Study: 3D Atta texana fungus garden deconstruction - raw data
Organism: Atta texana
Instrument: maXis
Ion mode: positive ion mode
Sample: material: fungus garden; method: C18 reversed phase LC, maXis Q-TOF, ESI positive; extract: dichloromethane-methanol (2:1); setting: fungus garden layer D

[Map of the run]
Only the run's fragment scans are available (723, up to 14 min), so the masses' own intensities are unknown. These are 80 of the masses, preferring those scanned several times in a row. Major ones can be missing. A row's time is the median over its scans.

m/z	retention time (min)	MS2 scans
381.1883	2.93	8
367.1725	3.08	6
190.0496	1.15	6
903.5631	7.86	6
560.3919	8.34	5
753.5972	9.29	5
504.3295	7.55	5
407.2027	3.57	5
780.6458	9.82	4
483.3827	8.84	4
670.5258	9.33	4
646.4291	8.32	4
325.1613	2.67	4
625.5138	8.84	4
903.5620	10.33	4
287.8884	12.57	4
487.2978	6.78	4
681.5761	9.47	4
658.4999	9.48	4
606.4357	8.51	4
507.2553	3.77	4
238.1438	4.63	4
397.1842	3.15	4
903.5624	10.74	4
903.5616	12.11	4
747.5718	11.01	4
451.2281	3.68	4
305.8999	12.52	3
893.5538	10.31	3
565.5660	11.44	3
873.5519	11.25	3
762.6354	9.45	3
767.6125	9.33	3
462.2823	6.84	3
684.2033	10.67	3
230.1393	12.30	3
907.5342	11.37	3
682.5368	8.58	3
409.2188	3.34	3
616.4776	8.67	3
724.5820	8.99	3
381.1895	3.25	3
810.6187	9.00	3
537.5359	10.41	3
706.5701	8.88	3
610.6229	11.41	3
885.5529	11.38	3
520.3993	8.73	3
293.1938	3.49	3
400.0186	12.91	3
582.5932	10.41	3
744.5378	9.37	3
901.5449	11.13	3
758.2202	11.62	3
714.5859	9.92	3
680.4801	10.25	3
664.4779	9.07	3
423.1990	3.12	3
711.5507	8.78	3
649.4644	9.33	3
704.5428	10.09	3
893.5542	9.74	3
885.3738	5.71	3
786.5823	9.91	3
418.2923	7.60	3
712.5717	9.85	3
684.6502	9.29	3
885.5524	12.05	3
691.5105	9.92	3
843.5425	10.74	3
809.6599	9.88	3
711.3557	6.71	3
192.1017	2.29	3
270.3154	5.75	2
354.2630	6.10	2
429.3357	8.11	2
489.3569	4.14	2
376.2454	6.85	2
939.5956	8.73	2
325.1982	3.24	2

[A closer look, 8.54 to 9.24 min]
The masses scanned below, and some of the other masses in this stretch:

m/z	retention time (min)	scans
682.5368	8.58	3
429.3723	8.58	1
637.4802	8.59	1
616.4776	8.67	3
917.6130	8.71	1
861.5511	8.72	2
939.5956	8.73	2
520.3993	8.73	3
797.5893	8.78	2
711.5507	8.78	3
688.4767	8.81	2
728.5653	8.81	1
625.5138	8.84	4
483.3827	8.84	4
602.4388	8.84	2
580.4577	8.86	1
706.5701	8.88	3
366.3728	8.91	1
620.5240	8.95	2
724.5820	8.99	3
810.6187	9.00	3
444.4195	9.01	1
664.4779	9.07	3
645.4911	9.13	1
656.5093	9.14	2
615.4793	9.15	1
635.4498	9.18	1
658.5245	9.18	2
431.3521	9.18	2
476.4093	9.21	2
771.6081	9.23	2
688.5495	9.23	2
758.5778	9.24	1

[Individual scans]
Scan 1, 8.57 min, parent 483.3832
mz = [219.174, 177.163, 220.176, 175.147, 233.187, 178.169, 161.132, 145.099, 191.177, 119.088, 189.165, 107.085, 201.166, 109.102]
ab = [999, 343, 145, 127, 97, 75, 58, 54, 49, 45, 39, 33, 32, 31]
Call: Best ion formula, uncertain: C32H51O3+. A better scan would help confirm this. (p = 0.83).
Assigned peaks: 161.132 = C12H17+ | 175.147 = C13H19+ | 177.163 = C13H21+ | 219.174 = C15H23O+

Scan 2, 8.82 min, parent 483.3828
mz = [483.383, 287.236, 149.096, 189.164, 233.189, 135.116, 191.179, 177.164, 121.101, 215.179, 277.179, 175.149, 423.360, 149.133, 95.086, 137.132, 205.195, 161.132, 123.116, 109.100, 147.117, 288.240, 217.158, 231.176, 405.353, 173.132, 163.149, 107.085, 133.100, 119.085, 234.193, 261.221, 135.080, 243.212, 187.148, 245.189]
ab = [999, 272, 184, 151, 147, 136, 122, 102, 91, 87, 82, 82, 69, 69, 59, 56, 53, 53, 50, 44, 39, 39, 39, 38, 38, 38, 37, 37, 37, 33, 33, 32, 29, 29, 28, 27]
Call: [M+H]+ of C32H50O3; a weak lead is CC(=O)OC1CCC2(C)C(CCC3(C)C2C(=O)C=C2C4C(C)C(C)CCC4(C)CCC23C)C1(C)C or something close to it. (p = 0.51). Class: Prenol lipids.
Assigned peaks: 95.086 = C7H11+ | 107.085 = C8H11+ | 119.085 = C9H11+ | 121.101 = C9H13+ | 123.116 = C9H15+ | 133.100 = C10H13+ | 135.080 = C9H11O+ | 135.116 = C10H15+ | 137.132 = C10H17+ | 147.117 = C11H15+ | 149.096 = C10H13O+ | 149.133 = C11H17+ | 161.132 = C12H17+ | 163.149 = C12H19+ | 173.132 = C13H17+ | 175.149 = C13H19+ | 177.164 = C13H21+ | 187.148 = C14H19+ | 189.164 = C14H21+ | 191.179 = C14H23+ | 205.195 = C15H25+ | 215.179 = C16H23+ | 217.158 = C15H21O+ | 233.189 = C16H25O+ | 245.189 = C17H25O+ | 261.221 = C18H29O+ | 277.179 = C17H25O3+ | 287.236 = C20H31O+ | 405.353 = C30H45+ loss of C2H6O3 | 423.360 = C30H47O+ loss of C2H4O2 | 483.383 = C32H51O3+ precursor
Structure candidates for C32H50O3 [M+H]+, most likely first: CC(=O)OC1CCC2(C)C(CCC3(C)C2C(=O)C=C2C4C(C)C(C)CCC4(C)CCC23C)C1(C)C (17%) | CC(=O)OC1CCC2(C)C(CCC3(C)C2C(=O)C=C2C4CC(C)(C)CCC4(C)CCC23C)C1(C)C (9%) | CC(=O)OC1CCC2(C)C3=CC(=O)C4C5CC(C)(C)CCC5(C)CCC4(C)C3(C)CCC2C1(C)C (4%) | CC(=O)OC1CCC2(C)C(CCC3(C)C2C(=O)C=C2C4C(C(C)C)CCC4(C)CCC23C)C1(C)C (4%) | not listed (66%)

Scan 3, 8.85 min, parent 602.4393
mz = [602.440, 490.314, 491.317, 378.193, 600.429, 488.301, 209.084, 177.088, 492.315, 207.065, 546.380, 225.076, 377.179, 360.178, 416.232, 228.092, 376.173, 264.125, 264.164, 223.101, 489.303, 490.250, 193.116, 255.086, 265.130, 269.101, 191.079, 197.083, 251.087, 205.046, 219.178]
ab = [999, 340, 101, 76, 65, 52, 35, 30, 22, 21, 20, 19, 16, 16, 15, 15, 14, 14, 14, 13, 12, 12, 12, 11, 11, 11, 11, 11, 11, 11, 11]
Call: Best ion formula, uncertain: C34H61NNaO6+. (p = 0.59).
Assigned peaks: 177.088 = C9H14NaO2+ | 207.065 = C11H11O4+ | 225.076 = C11H13O5+ | 360.178 = C18H27NNaO5+ | 376.173 = C18H27NNaO6+ | 490.314 = C26H45NNaO6+ | 602.440 = C34H61NNaO6+ precursor

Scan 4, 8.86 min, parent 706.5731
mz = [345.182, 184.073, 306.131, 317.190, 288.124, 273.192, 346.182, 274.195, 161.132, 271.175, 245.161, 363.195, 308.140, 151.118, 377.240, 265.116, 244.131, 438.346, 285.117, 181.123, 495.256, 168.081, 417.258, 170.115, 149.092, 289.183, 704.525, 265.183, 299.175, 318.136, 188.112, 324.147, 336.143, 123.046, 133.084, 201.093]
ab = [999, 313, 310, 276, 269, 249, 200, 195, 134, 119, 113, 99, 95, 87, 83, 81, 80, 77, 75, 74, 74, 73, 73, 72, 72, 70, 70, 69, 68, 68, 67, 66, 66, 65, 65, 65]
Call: Low-mass fragments fit 168.081 C12H10N+, 161.132 C12H17+. No confident formula. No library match.

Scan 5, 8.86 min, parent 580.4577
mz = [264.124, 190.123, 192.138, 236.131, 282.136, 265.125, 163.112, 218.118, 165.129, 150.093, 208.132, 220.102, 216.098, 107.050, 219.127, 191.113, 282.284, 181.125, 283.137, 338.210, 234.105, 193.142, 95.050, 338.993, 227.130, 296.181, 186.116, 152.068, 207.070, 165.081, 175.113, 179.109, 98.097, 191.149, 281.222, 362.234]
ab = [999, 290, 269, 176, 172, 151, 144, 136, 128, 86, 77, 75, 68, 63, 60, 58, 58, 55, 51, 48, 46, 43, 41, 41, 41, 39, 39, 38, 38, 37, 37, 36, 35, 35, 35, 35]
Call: Best ion formula, uncertain: C34H62NO6+. This ion alone may not settle the call. (p = 0.71).
Assigned peaks: 163.112 = C11H15O+ | 190.123 = C12H16NO+ | 192.138 = C12H18NO+ | 218.118 = C13H16NO2+ | 264.124 = C14H18NO4+

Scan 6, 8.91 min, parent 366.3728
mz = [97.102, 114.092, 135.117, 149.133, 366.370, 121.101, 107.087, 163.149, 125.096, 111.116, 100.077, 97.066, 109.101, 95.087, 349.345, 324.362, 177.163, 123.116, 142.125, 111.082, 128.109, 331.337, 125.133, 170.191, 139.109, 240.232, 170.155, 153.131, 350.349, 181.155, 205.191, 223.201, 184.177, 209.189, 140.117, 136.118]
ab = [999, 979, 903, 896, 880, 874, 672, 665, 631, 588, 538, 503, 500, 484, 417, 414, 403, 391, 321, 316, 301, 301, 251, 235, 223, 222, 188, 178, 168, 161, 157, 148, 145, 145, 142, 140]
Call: Ion formula C24H48NO+; adduct and structure open. (p = 1.00). Class: Fatty Acyls.
Assigned peaks: 109.101 = C8H13+ | 111.116 = C8H15+ | 114.092 = C6H12NO+ | 121.101 = C9H13+ | 123.116 = C9H15+ | 125.096 = C8H13O+ | 135.117 = C10H15+ | 149.133 = C11H17+ | 170.191 = C11H24N+ | 177.163 = C13H21+ | 209.189 = C14H25O+ | 240.232 = C15H30NO+ | 324.362 = C22H46N+ loss of C2H2O | 349.345 = C24H45O+ loss of NH3 | 366.370 = C24H48NO+ precursor

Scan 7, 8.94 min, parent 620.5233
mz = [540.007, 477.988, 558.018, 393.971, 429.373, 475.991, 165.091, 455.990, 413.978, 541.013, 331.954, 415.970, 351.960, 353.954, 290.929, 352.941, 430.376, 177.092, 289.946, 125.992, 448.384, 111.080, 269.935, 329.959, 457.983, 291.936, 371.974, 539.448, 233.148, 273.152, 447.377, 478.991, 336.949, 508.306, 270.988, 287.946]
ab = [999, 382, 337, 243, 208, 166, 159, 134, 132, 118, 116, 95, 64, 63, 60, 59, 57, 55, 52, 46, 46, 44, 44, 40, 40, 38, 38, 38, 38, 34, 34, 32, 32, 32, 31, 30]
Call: Best ion formula, uncertain: C38H70NO5+. Some main peaks are unassigned, so the spectrum may be mixed.

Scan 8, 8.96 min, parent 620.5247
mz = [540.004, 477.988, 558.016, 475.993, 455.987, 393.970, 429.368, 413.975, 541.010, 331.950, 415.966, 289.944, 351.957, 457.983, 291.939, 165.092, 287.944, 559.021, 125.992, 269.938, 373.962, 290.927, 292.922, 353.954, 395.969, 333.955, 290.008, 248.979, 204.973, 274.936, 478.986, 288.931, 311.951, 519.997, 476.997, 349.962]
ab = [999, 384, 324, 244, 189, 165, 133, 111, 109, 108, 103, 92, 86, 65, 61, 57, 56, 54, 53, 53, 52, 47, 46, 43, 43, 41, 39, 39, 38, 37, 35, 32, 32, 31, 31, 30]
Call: Best ion formula, uncertain: C38H70NO5+. Some main peaks are unassigned, so the spectrum may be mixed.

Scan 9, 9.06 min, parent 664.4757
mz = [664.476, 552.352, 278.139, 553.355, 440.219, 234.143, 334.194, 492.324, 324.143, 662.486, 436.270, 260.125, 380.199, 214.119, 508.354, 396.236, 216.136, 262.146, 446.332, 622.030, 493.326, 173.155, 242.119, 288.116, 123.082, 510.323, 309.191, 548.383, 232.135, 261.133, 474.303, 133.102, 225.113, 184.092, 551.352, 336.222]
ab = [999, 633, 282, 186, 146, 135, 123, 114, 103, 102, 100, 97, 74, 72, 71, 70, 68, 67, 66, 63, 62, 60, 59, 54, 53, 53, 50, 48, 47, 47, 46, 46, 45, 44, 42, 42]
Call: Low-mass fragments fit 133.102 C10H13+. No confident formula. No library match.

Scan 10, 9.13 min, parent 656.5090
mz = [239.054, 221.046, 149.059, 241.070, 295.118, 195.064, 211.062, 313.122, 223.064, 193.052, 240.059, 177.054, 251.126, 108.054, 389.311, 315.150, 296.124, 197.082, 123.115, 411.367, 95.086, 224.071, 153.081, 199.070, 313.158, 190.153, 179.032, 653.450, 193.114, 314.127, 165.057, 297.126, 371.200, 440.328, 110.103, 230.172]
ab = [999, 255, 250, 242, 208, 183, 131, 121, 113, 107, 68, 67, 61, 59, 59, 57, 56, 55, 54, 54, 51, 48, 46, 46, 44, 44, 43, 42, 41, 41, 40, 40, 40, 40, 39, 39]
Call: Best ion formula, uncertain: C37H70NO8+. (p = 0.51).
Assigned peaks: 95.086 = C7H11+ | 149.059 = C9H9O2+ | 177.054 = C10H9O3+ | 193.052 = C13H7NO+• | 211.062 = C13H9NO2+• | 239.054 = C11H11O6+ | 241.070 = C11H13O6+ | 251.126 = C14H19O4+ | 295.118 = C15H19O6+

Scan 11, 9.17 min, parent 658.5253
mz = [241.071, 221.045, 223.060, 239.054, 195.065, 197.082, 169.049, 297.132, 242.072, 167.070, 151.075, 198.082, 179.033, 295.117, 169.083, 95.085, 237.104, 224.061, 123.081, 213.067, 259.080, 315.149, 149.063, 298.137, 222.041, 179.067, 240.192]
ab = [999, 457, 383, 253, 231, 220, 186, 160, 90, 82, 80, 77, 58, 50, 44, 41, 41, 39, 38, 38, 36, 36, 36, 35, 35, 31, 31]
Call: Best ion formula, uncertain: C37H72NO8+. (p = 0.55).
Assigned peaks: 95.085 = C7H11+ | 151.075 = C9H11O2+ | 167.070 = C9H11O3+ | 169.049 = C8H9O4+ | 179.033 = C9H7O4+ | 195.065 = C10H11O4+ | 221.045 = C11H9O5+ | 223.060 = C11H11O5+ | 239.054 = C11H11O6+ | 241.071 = C11H13O6+ | 295.117 = C15H19O6+ | 297.132 = C15H21O6+

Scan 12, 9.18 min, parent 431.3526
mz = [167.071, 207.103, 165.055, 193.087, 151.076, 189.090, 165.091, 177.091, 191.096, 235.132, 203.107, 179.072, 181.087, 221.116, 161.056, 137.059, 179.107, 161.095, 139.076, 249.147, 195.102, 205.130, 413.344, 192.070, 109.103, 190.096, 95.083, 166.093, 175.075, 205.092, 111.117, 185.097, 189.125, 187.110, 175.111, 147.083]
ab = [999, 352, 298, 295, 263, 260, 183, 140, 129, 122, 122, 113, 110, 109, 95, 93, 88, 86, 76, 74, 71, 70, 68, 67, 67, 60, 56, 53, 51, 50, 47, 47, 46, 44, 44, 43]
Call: Best ion formula, uncertain: C28H47O3+. Possibly formed in the source.

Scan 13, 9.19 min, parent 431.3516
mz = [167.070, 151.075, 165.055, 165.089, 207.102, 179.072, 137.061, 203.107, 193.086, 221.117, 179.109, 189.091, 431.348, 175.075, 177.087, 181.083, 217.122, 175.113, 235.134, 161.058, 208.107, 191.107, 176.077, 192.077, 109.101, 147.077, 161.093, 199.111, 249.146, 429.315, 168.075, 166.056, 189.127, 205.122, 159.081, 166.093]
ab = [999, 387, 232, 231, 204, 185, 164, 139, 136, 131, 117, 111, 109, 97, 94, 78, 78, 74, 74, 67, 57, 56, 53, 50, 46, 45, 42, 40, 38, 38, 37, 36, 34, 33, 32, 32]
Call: C28H47O3+; most likely C28H46O3 as [M+H]+. No structure assigned. (p = 0.71).
Assigned peaks: 109.101 = C8H13+ | 151.075 = C9H11O2+ | 165.055 = C9H9O3+ | 167.070 = C9H11O3+ | 175.075 = C11H11O2+ | 189.091 = C12H13O2+ | 191.107 = C12H15O2+ | 193.086 = C11H13O3+ | 203.107 = C13H15O2+ | 207.102 = C12H15O3+ | 217.122 = C14H17O2+ | 221.117 = C13H17O3+ | 235.134 = C14H19O3+ | 431.348 = C28H47O3+ precursor
Structure candidates for C28H46O3 [M+H]+, most likely first: CC1=C(C)C2=C(CCC(C)(CCCC(C)CCCC(C)CCCC(C)C)O2)C(=O)C1=O (11%) | CC(=CCC1=C(O)C(C)=C(C)C(=O)C1=O)CCCC(C)CCCC(C)CCCC(C)C (6%) | Cc1c(O)cc2c(c1C)OC(C)(CCCC(C)CCCC(C)CCCC(C)C)CC2=O (5%) | Cc1c(O)cc2c(c1C=O)OC(C)(CCCC(C)CCCC(C)CCCC(C)C)CC2 (3%) | not listed (75%)

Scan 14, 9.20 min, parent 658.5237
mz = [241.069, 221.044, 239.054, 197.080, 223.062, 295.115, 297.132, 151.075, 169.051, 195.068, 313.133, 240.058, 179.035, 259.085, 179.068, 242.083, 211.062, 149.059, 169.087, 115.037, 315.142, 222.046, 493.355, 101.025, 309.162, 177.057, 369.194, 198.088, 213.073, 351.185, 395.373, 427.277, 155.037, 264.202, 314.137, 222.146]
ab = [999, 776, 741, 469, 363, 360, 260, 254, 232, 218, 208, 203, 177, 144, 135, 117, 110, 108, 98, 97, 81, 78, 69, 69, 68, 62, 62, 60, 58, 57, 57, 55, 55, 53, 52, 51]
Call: Best ion formula, uncertain: C37H72NO8+. (p = 0.55).
Assigned peaks: 149.059 = C9H9O2+ | 151.075 = C9H11O2+ | 195.068 = C13H9NO+• | 197.080 = C10H13O4+ | 221.044 = C11H9O5+ | 239.054 = C11H11O6+ | 241.069 = C11H13O6+ | 297.132 = C15H21O6+ | 315.142 = C15H23O7+

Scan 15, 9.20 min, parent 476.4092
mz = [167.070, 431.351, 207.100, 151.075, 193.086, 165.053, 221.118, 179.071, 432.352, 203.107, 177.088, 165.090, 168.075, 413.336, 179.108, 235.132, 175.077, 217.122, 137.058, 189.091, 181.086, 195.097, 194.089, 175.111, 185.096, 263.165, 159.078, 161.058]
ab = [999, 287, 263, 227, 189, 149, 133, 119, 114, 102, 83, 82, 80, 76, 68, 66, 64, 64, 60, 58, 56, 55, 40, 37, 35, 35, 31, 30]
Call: Best ion formula, uncertain: C30H54NO3+. A better scan would help confirm this. (p = 0.81).
Assigned peaks: 151.075 = C9H11O2+ | 165.090 = C10H13O2+ | 167.070 = C9H11O3+ | 179.071 = C10H11O3+ | 181.086 = C10H13O3+ | 189.091 = C12H13O2+ | 193.086 = C11H13O3+ | 203.107 = C13H15O2+ | 217.122 = C14H17O2+ | 235.132 = C14H19O3+ | 431.351 = C28H47O3+ loss of C2H7N

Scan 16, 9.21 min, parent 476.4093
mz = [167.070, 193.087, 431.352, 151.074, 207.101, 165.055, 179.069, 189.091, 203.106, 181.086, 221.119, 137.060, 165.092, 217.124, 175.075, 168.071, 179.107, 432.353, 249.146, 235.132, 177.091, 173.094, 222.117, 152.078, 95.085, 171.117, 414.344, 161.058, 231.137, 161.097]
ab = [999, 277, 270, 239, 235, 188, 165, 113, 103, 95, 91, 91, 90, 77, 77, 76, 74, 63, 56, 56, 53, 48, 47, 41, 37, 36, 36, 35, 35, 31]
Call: Best ion formula, uncertain: C30H54NO3+. A better scan would help confirm this. (p = 0.81).
Assigned peaks: 137.060 = C8H9O2+ | 151.074 = C9H11O2+ | 165.055 = C9H9O3+ | 165.092 = C10H13O2+ | 167.070 = C9H11O3+ | 175.075 = C11H11O2+ | 177.091 = C11H13O2+ | 179.107 = C11H15O2+ | 181.086 = C10H13O3+ | 189.091 = C12H13O2+ | 193.087 = C11H13O3+ | 203.106 = C13H15O2+ | 207.101 = C12H15O3+ | 235.132 = C14H19O3+ | 431.352 = C28H47O3+ loss of C2H7N

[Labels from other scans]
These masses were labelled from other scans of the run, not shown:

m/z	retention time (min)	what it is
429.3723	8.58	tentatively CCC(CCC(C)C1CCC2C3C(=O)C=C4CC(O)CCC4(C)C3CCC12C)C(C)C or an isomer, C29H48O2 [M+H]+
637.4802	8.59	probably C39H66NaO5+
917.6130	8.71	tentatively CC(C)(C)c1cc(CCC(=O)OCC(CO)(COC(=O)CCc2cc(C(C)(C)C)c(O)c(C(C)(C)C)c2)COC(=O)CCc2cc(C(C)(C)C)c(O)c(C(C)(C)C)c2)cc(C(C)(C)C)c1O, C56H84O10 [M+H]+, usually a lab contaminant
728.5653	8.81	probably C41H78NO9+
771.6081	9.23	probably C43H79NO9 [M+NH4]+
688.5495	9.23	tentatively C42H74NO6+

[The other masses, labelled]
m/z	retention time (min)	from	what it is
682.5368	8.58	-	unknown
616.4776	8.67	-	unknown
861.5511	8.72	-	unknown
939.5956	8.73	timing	probably [M+Na]+ of the molecule that gives 917.6130 (C56H84O10), usually a lab contaminant
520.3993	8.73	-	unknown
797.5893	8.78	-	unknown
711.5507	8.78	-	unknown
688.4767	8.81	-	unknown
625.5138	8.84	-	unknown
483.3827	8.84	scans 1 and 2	tentatively CC(=O)OC1CCC2(C)C(CCC3(C)C2C(=O)C=C2C4C(C)C(C)CCC4(C)CCC23C)C1(C)C or an isomer, C32H50O3 [M+H]+
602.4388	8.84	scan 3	tentatively C34H61NNaO6+
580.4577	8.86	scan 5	tentatively C34H62NO6+
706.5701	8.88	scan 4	unknown
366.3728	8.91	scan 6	C24H48NO+
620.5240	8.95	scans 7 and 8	tentatively C38H70NO5+ (the spectrum may be mixed)
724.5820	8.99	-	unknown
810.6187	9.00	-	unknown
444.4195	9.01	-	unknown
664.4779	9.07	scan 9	unknown
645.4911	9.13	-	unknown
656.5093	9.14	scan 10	tentatively C37H70NO8+
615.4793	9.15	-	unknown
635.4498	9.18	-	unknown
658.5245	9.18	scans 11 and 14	tentatively C37H72NO8+
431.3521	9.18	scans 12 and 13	probably C28H46O3 [M+H]+
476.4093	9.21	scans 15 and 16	tentatively C30H54NO3+
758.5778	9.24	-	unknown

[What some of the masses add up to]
- At 8.71 min, 2 masses probably come from one molecule, tentatively CC(C)(C)c1cc(CCC(=O)OCC(CO)(COC(=O)CCc2cc(C(C)(C)C)c(O)c(C(C)(C)C)c2)COC(=O)CCc2cc(C(C)(C)C)c(O)c(C(C)(C)C)c2)cc(C(C)(C)C)c1O (C56H84O10), usually a lab contaminant: 917.6130 [M+H]+ and 939.5956 [M+Na]+.